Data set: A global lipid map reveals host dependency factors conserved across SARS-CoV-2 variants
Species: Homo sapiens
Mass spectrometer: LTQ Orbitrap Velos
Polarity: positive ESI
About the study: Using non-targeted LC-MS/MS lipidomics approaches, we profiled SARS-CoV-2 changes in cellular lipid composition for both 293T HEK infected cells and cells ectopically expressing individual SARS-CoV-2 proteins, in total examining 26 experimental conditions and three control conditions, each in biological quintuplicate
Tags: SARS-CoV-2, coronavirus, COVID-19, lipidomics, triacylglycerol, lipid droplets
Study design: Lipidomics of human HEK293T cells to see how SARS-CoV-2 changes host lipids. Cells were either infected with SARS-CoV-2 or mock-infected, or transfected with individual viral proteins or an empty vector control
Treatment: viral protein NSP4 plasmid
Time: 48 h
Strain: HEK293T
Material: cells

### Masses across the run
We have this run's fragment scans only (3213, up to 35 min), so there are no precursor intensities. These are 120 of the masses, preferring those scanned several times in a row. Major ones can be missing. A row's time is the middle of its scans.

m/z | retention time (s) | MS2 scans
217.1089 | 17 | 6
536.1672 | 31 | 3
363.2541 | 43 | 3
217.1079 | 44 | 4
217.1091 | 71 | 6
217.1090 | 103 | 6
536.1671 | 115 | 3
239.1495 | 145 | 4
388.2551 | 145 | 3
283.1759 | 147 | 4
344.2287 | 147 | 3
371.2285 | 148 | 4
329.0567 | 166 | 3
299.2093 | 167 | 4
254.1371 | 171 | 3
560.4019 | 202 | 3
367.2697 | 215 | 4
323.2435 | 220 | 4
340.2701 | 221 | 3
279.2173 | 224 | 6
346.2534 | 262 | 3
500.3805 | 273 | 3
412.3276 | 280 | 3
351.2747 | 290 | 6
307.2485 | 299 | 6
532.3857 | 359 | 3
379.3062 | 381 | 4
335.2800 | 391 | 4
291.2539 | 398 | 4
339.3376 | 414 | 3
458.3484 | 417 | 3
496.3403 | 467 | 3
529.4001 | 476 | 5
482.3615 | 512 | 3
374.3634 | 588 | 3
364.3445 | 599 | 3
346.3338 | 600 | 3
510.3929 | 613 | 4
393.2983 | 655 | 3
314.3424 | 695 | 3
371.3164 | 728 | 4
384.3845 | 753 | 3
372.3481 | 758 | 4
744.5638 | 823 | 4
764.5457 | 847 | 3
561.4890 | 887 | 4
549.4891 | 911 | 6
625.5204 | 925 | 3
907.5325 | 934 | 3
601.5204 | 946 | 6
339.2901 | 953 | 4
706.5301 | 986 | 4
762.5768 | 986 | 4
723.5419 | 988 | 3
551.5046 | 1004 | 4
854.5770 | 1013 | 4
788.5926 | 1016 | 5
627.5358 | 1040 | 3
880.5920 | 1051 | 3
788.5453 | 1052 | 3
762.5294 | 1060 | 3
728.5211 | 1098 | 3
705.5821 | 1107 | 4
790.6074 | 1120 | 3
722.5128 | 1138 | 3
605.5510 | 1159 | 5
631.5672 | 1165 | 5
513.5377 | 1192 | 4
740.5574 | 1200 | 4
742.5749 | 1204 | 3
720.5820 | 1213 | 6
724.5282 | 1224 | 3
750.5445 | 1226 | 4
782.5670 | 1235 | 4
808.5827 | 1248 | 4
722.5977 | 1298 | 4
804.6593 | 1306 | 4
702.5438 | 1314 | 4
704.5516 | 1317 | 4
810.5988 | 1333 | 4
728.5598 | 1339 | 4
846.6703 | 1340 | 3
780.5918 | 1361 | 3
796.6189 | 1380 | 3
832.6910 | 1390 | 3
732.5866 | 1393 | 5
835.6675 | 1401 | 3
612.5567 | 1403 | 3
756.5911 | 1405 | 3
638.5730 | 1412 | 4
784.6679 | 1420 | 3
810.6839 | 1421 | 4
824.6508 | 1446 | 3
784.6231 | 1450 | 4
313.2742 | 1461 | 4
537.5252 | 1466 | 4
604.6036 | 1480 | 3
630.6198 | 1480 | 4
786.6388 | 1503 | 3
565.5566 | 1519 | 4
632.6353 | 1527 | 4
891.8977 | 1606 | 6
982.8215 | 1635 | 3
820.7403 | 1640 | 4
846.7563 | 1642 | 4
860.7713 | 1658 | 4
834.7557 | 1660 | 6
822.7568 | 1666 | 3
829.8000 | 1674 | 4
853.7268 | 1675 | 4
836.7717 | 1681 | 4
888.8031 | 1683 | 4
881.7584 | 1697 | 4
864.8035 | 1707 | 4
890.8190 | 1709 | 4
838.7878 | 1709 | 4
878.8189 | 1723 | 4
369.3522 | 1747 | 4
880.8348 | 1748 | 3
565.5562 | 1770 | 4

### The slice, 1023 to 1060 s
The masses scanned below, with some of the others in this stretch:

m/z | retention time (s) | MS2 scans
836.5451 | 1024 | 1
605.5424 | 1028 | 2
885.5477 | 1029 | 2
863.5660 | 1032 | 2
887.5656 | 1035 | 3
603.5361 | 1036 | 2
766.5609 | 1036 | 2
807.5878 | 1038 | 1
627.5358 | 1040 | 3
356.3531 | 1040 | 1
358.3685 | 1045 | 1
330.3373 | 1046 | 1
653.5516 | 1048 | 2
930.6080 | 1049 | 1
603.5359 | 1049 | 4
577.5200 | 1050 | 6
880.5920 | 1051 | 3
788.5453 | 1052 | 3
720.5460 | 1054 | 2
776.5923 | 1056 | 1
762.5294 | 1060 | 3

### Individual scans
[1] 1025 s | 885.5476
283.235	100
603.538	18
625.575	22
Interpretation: Tentative composition C45H83NaO13P+. Some main peaks are unassigned, so the spectrum may be mixed.

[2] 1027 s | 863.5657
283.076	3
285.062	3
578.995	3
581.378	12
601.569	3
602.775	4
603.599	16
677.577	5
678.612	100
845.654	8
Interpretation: Tentatively the lipid PI 36:2 (C45H83O13P, [M+H]+). This ion alone may not settle the call.

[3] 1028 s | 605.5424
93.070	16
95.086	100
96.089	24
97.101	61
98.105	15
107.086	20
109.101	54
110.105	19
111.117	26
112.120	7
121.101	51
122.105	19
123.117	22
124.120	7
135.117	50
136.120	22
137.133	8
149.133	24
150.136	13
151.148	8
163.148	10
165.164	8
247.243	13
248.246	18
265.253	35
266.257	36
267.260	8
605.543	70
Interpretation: Tentative composition C39H71O4+. The selected precursor is its M+2 isotope peak.

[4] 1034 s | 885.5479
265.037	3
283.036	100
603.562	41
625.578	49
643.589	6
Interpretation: Appears at about the same time as scan 2, and together they fit one molecule, C45H83O13P, as [M+H]+ there and [M+Na]+ here. That would make the ion C45H83NaO13P+.
Peak formulas, by exact mass:
  643.589 C39H79O6+
  625.578 C39H77O5+
  283.036 C10H13NaO6P+

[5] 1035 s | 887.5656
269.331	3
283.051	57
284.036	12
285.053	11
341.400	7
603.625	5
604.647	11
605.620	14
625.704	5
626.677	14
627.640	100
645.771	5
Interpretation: Tentative composition C47H84O13P+. This scan alone may not settle the call.

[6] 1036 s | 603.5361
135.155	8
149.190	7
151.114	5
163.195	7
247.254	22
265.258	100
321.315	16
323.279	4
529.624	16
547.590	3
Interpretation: Tentative composition C39H71O4+. Some main peaks are unassigned, so the spectrum may be mixed.

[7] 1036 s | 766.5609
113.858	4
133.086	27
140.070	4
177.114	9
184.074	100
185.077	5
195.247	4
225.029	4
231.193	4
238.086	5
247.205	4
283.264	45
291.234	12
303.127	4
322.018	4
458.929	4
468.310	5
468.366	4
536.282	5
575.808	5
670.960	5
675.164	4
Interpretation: Tentative composition C40H81NO10P+. This scan alone may not settle the call.
Peak formulas, by exact mass:
  468.310 C22H47NO7P+
  283.264 C18H35O2+
  238.086 C15H12NO2+
  184.074 C5H15NO4P+

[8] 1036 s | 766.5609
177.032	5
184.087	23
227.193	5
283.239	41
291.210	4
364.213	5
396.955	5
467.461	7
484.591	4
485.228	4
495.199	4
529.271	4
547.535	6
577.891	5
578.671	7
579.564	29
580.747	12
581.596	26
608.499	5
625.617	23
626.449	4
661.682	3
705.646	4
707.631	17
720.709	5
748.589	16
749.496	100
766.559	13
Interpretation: Tentative composition C40H81NO10P+. Some main peaks are unassigned, so the spectrum may be mixed.

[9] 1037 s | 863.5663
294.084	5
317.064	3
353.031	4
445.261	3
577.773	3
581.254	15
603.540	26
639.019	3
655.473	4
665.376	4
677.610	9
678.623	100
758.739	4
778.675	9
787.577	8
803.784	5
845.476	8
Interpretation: Tentative composition C45H84O13P+. This ion alone may not settle the call. Some main peaks are unassigned, so the spectrum may be mixed.

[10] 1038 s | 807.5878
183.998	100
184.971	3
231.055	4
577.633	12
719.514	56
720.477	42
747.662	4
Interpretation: Tentative composition C42H84N2O10P+. This scan alone may not settle the call.

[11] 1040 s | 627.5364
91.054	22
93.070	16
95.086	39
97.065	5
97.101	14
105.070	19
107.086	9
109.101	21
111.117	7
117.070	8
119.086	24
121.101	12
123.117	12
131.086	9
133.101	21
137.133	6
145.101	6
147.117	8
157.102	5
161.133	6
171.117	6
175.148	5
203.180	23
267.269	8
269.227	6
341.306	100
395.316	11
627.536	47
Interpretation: Tentative composition C41H71O4+.
Peak formulas, by exact mass:
  627.536 C41H71O4+ (precursor)
  395.316 C24H43O4+
  341.306 C21H41O3+
  269.227 C20H29+
  267.269 C18H35O+
  203.180 C15H23+
  175.148 C13H19+
  171.117 C13H15+
  161.133 C12H17+
  157.102 C12H13+
  147.117 C11H15+
  145.101 C11H13+
  137.133 C10H17+
  133.101 C10H13+
  131.086 C10H11+
  123.117 C9H15+
  121.101 C9H13+
  119.086 C9H11+
  117.070 C9H9+
  111.117 C8H15+
  109.101 C8H13+
  107.086 C8H11+
  105.070 C8H9+
  97.101 C7H13+
  97.065 C6H9O+
  95.086 C7H11+
  93.070 C7H9+
  91.054 C7H7+

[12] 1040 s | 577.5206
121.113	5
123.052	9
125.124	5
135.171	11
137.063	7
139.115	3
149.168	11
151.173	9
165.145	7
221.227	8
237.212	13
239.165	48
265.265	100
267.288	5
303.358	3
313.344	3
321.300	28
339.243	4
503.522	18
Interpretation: Ion formula C37H69O4+; adduct and structure open. This scan alone may not settle the call. Some main peaks are unassigned, so the spectrum may be mixed.

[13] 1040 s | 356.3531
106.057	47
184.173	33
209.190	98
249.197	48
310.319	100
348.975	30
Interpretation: Tentative composition C22H46NO2+.

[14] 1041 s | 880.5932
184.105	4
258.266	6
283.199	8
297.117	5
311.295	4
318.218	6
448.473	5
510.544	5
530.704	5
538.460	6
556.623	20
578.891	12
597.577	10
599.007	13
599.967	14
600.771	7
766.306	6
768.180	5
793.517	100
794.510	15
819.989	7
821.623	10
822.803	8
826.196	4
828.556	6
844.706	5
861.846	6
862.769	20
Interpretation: Tentative composition C45H87NO13P+. This scan alone may not settle the call.

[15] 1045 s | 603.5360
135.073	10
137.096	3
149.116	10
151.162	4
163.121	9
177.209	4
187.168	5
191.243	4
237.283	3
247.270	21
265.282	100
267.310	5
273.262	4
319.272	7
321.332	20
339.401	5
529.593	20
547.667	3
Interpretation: Tentative composition C39H71O4+. Some main peaks are unassigned, so the spectrum may be mixed.

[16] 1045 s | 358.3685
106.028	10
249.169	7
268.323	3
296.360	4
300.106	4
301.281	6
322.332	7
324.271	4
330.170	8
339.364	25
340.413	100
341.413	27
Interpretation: Tentative composition C22H48NO2+. Some main peaks are unassigned, so the spectrum may be mixed.

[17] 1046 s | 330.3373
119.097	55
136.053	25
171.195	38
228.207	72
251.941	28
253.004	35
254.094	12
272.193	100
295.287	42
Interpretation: Tentative composition C20H44NO2+. Some main peaks are unassigned, so the spectrum may be mixed.

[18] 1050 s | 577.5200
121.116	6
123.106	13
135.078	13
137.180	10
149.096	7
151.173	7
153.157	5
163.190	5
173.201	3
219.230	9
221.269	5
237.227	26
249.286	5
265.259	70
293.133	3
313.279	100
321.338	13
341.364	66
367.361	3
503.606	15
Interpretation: Tentative composition C37H69O4+. Some main peaks are unassigned, so the spectrum may be mixed.

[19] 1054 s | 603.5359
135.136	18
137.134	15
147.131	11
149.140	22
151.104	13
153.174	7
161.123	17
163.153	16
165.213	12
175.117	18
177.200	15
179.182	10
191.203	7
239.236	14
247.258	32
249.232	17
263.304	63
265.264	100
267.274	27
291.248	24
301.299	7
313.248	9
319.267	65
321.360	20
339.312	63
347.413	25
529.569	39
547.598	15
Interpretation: Tentative composition C39H71O4+. This scan alone may not settle the call. Some main peaks are unassigned, so the spectrum may be mixed.

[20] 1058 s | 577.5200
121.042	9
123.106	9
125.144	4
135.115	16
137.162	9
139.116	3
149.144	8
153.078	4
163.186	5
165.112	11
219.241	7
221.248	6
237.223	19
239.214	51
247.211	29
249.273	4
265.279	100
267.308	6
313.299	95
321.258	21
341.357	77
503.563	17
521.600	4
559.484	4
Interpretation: Tentative composition C37H69O4+. Some main peaks are unassigned, so the spectrum may be mixed.

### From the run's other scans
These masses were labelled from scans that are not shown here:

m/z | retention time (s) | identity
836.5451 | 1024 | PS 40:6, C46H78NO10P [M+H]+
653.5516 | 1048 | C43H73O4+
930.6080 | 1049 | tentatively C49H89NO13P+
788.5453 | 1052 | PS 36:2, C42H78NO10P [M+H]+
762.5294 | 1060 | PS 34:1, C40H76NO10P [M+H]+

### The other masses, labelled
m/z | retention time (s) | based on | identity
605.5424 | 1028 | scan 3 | perhaps an isotope peak of C39H71O4+
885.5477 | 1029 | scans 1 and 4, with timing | probably [M+Na]+ of the molecule that gives 863.5660 (tentatively PI 36:2)
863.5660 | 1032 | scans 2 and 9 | tentatively PI 36:2, C45H83O13P [M+H]+
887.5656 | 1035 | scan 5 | tentatively C47H84O13P+
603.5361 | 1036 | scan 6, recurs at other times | tentatively C39H71O4+ (the spectrum may be mixed) (perhaps background, or a peak's tail)
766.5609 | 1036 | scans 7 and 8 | tentatively C40H81NO10P+
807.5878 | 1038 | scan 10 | tentatively C42H84N2O10P+
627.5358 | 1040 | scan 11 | tentatively C41H71O4+
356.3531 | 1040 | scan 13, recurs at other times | tentatively C22H46NO2+ (perhaps background, or a peak's tail)
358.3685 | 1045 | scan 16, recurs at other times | tentatively C22H48NO2+ (the spectrum may be mixed) (perhaps background, or a peak's tail)
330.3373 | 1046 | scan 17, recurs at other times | tentatively C20H44NO2+ (the spectrum may be mixed) (perhaps background, or a peak's tail)
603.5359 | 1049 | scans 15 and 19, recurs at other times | tentatively C39H71O4+ (the spectrum may be mixed) (perhaps background, or a peak's tail)
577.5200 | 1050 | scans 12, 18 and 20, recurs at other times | probably C37H69O4+ (the spectrum may be mixed) (perhaps background, or a peak's tail)
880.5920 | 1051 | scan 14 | tentatively C45H87NO13P+
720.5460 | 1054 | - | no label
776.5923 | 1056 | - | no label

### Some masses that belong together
- At 1032 s, 2 masses probably come from one molecule, tentatively PI 36:2 (C45H83O13P): 863.5660 [M+H]+ and 885.5477 [M+Na]+.